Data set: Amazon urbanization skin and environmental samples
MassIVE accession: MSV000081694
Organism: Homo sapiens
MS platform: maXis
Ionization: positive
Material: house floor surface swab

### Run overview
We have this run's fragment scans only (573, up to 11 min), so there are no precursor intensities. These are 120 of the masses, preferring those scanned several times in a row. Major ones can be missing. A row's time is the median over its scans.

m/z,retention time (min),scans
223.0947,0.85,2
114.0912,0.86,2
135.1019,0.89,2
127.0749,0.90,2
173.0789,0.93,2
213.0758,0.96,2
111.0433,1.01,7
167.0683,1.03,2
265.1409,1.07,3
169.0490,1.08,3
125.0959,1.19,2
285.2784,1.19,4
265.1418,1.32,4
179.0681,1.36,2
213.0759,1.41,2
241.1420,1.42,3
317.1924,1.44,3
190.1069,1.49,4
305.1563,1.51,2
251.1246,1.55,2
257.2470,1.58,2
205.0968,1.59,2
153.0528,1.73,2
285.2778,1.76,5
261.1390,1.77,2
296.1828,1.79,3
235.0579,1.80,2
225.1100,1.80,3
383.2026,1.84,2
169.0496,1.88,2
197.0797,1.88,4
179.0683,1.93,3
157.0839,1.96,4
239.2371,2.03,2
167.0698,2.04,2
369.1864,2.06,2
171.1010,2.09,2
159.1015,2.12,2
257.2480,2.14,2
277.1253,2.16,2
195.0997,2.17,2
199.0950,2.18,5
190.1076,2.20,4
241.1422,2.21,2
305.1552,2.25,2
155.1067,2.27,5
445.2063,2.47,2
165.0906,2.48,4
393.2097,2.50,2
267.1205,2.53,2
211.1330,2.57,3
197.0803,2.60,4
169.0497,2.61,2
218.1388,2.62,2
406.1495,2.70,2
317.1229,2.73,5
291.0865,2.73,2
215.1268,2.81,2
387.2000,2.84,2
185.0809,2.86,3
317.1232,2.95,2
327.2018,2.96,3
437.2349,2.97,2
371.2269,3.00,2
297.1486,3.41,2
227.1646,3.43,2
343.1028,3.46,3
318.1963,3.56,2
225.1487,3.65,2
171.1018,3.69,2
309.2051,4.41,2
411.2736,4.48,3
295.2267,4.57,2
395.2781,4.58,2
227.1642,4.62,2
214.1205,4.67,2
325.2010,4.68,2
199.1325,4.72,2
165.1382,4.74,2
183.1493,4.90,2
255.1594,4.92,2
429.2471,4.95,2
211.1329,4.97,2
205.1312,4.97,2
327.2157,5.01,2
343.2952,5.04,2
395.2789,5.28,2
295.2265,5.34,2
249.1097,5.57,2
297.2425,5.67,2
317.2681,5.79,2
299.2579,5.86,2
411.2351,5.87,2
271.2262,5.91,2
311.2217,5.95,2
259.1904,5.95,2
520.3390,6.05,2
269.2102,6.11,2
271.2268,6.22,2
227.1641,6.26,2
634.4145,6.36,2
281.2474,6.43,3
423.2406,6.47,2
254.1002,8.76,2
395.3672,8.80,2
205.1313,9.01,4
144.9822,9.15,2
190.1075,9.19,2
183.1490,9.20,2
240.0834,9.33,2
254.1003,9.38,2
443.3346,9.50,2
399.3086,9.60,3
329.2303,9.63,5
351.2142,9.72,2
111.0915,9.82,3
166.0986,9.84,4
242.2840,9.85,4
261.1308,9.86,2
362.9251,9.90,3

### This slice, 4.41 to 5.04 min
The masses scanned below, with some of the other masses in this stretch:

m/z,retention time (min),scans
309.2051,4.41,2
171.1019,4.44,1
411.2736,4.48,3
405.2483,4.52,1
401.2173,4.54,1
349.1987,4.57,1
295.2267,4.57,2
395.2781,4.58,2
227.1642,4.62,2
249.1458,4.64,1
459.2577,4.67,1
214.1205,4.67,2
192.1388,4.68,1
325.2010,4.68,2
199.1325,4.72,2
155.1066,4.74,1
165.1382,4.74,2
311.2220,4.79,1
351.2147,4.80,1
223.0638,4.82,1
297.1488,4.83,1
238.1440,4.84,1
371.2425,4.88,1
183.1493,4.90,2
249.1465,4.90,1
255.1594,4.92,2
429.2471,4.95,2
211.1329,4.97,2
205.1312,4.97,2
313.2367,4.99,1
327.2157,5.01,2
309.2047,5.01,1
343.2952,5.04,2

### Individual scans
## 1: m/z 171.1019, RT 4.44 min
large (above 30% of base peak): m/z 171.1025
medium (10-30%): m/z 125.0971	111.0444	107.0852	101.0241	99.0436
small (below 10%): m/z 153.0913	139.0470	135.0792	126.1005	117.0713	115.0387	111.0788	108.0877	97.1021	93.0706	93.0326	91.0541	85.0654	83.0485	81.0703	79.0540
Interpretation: The ion is C9H15O3+.
Peak assignments:
171.1025 C9H15O3+ (precursor)
153.0913 C9H13O2+ (loss of H2O)
125.0971 C8H13O+ (loss of CH2O2)
115.0387 C5H7O3+ (loss of C4H8)
111.0444 C6H7O2+ (loss of C3H8O)
107.0852 C8H11+ (loss of CH2O2 + H2O)
101.0241 C4H5O3+ (loss of C5H10)
99.0436 C5H7O2+ (loss of C4H8O)
97.1021 C7H13+ (loss of C2H2O3)
93.0706 C7H9+ (loss of C2H6O3)
93.0326 C6H5O+
91.0541 C7H7+
85.0654 C5H9O+ (loss of C4H6O2)
83.0485 C5H7O+ (loss of C4H8O2)
81.0703 C6H9+ (loss of C3H6O3)
79.0540 C6H7+ (loss of C3H8O3)

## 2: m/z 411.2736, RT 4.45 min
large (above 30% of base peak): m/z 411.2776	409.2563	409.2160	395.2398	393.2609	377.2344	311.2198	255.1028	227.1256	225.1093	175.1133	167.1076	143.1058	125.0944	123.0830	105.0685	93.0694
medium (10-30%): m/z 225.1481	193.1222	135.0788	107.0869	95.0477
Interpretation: Tentative composition C23H39O6+. A better scan would help confirm this.

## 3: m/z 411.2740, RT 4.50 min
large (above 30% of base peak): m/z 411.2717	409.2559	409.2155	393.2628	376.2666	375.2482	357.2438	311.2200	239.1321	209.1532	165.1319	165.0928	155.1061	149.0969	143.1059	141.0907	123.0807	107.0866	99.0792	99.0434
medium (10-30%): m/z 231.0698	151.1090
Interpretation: Tentative composition C23H39O6+.
Peak assignments:
411.2717 C23H39O6+ (precursor)
393.2628 C23H37O5+ (loss of H2O)
357.2438 C23H33O3+ (loss of 3 H2O)
311.2200 C18H31O4+ (loss of C5H8O2)
209.1532 C13H21O2+
155.1061 C9H15O2+
149.0969 C10H13O+
143.1059 C8H15O2+
141.0907 C8H13O2+
123.0807 C8H11O+
107.0866 C8H11+
99.0434 C5H7O2+

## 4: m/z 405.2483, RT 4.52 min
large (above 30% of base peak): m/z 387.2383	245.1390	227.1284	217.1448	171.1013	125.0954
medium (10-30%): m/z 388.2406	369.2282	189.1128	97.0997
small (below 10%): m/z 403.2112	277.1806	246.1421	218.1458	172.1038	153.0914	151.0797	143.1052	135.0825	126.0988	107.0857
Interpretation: Tentative composition C20H37O8+.
Peak assignments:
387.2383 C20H35O7+ (loss of H2O)
369.2282 C20H33O6+ (loss of 2 H2O)
277.1806 C17H25O3+
245.1390 C12H21O5+ (loss of C8H16O3)
227.1284 C12H19O4+ (loss of C8H18O4)
217.1448 C11H21O4+ (loss of C9H16O4)
189.1128 C9H17O4+
171.1013 C9H15O3+
153.0914 C9H13O2+
125.0954 C8H13O+
107.0857 C8H11+

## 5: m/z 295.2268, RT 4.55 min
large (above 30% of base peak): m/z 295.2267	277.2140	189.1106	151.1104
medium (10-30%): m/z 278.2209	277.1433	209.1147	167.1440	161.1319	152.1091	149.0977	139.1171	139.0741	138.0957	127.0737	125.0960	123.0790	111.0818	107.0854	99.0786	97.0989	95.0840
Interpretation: The ion is C18H31O3+. A better scan would help confirm this.

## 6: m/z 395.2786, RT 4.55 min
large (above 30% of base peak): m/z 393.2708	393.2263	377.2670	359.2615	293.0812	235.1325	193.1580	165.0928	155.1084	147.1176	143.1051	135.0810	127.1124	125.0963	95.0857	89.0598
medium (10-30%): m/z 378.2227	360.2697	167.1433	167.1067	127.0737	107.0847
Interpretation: Tentative composition C23H39O5+.

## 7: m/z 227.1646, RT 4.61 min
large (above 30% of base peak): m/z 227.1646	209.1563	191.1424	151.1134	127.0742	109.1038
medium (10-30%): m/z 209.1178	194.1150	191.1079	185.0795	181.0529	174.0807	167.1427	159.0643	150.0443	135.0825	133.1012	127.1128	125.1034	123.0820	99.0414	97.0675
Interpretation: The ion is C13H23O3+. Much of the strong signal is not assigned to this ion.

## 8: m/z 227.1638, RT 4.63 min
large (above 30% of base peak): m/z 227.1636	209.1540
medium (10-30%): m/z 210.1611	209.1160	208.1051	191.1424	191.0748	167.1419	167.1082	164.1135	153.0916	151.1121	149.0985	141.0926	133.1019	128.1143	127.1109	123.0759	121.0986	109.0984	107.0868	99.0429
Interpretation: The ion is C13H23O3+.
Peak assignments:
227.1636 C13H23O3+ (precursor)
209.1540 C13H21O2+ (loss of H2O)
191.1424 C13H19O+ (loss of 2 H2O)
167.1419 C11H19O+ (loss of C2H4O2)
153.0916 C9H13O2+ (loss of C4H10O)
151.1121 C10H15O+ (loss of C3H8O2)
133.1019 C10H13+
127.1109 C8H15O+ (loss of C5H8O2)
99.0429 C5H7O2+ (loss of C8H16O)

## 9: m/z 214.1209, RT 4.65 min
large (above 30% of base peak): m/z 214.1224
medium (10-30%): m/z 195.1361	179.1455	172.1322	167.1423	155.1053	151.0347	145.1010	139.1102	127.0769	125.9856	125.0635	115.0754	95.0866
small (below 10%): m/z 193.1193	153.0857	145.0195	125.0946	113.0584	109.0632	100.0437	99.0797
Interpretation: Small ions: 145.1010 C11H13+, 95.0866 C7H11+.

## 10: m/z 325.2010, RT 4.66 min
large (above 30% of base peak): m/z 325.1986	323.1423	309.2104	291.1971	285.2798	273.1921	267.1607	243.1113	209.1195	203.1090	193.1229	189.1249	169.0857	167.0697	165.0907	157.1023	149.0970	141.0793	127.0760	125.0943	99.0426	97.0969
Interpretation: Tentative composition C18H29O5+. Much of the strong signal is not assigned to this ion.

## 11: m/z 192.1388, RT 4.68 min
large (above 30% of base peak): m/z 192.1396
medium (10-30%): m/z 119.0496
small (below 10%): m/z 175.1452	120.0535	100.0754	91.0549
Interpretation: Best structure, with high confidence: DEET, CCN(CC)C(=O)c1cccc(C)c1 (C12H17NO, [M+H]+).
Peak assignments:
192.1396 C12H18NO+ (precursor)
119.0496 C8H7O+ (loss of C4H11N)
100.0754 C5H10NO+ (loss of C7H8)
91.0549 C7H7+ (loss of C5H11NO)
Possible structures for C12H17NO [M+H]+ (probability):
DEET, CCN(CC)C(=O)c1cccc(C)c1: 92%
not listed: 8%

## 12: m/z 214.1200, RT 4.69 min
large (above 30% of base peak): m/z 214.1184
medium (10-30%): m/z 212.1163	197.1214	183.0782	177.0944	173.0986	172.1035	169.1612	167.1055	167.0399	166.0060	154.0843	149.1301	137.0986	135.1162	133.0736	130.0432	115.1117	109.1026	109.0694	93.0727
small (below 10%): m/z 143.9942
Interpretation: Elutes with scan 11, and together they fit one molecule, C12H17NO, as [M+H]+ there and [M+Na]+ here. Going by this scan only: Losses from the precursor: CH5N to 183.0782. Small ions: 135.1162 C10H15+.

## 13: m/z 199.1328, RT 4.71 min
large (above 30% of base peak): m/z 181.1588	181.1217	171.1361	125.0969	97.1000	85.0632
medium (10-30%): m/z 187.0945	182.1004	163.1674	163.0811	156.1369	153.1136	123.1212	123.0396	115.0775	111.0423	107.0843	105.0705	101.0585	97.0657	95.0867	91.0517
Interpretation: Tentative composition C11H19O3+. A better scan would help confirm this. Much of the strong signal is not assigned to this ion.

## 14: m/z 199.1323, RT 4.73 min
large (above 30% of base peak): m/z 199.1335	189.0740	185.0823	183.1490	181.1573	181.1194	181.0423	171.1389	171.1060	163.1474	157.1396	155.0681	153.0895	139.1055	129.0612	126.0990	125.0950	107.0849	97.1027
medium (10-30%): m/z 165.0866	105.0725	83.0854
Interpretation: Tentative composition C11H19O3+. Much of the strong signal is not assigned to this ion.

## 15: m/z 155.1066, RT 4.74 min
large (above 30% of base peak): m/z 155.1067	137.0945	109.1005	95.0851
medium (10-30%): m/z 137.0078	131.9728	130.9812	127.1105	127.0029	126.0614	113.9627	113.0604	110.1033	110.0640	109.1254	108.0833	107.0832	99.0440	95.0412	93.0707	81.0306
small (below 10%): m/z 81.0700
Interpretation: The ion is C9H15O2+.

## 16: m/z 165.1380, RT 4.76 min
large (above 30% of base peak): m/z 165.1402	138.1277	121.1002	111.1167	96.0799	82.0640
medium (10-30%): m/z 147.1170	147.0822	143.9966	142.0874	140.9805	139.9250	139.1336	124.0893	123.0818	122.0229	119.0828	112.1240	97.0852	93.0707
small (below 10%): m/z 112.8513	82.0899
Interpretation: Tentative composition C10H17N2+. A better scan would help confirm this.
Peak assignments:
165.1402 C10H17N2+ (precursor)
138.1277 C9H16N+ (loss of HCN)
121.1002 C9H13+ (loss of CH4N2)
111.1167 C8H15+ (loss of C2H2N2)
96.0799 C6H10N+ (loss of C4H7N)
93.0707 C7H9+ (loss of C3H8N2)
82.0640 C5H8N+ (loss of C5H9N)

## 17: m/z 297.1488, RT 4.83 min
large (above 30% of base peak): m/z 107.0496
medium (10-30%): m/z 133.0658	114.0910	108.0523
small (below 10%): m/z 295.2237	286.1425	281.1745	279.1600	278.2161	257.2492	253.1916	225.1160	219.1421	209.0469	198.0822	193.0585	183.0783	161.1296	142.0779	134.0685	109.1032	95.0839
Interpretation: The ion is C19H21O3+.
Peak assignments:
133.0658 C9H9O+ (loss of C10H12O2)
107.0496 C7H7O+ (loss of C12H14O2)

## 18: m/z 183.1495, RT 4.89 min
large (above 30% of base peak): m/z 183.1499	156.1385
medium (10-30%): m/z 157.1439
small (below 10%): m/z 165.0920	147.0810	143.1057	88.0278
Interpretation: Tentative composition C10H19N2O+.
Peak assignments:
183.1499 C10H19N2O+ (precursor)
156.1385 C9H18NO+ (loss of HCN)

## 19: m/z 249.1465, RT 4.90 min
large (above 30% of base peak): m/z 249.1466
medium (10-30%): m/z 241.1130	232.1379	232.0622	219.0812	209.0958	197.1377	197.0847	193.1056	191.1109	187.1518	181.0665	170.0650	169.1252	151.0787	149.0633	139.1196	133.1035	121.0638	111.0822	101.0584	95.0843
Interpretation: The ion is C13H22NaO3+. Another ion of the same compound would help confirm this. Much of the strong signal is not assigned to this ion.

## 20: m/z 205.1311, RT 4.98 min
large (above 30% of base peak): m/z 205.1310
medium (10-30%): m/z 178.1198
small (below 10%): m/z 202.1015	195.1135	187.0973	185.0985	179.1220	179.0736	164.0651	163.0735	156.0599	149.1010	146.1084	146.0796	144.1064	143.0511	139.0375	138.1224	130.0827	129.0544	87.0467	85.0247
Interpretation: Tentative composition C10H18N2NaO+. Another ion of the same compound would help confirm this.

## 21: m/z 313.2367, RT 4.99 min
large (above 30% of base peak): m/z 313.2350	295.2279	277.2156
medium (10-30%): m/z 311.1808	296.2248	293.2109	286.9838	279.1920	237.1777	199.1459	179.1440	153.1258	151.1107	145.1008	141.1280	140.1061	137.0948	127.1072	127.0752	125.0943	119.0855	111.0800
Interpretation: The ion is C18H33O4+.

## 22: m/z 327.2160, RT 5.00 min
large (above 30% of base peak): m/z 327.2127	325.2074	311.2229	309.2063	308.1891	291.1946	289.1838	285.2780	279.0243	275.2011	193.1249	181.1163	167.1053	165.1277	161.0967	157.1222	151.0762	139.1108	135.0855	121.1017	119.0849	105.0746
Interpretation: Tentative composition C18H31O5+. Much of the strong signal is not assigned to this ion.

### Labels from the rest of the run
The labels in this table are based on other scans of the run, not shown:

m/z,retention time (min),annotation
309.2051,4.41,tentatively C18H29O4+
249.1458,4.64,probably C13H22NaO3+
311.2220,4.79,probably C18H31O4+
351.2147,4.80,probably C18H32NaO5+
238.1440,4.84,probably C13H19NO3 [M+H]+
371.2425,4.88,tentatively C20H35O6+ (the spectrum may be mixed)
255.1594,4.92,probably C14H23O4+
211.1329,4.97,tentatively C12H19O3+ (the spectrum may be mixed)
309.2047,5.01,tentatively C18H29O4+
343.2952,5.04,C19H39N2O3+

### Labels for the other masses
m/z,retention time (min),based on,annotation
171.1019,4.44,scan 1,C9H15O3+
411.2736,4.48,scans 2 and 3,tentatively C23H39O6+
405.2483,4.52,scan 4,tentatively C20H37O8+
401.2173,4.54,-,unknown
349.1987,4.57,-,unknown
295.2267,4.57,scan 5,probably C18H31O3+
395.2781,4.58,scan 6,tentatively C23H39O5+
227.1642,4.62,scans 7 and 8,probably C13H23O3+ (the spectrum may be mixed)
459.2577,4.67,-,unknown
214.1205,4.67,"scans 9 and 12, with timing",probably [M+Na]+ of the molecule that gives 192.1388 (DEET)
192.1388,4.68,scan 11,"DEET, C12H17NO [M+H]+"
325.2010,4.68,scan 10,tentatively C18H29O5+ (the spectrum may be mixed)
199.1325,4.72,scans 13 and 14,tentatively C11H19O3+ (the spectrum may be mixed)
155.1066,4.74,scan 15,probably C9H15O2+
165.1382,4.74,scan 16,tentatively C10H17N2+
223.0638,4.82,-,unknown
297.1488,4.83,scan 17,C19H21O3+
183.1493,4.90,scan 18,tentatively C10H19N2O+
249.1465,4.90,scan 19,probably C13H22NaO3+ (the spectrum may be mixed)
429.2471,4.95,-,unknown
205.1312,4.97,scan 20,tentatively C10H18N2NaO+
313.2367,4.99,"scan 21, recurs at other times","probably C18H33O4+ (perhaps background, or a peak's tail)"
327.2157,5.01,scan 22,tentatively C18H31O5+ (the spectrum may be mixed)

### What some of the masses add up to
- At 4.68 min, 2 masses probably come from one molecule, DEET (C12H17NO): 192.1388 [M+H]+ and 214.1205 [M+Na]+.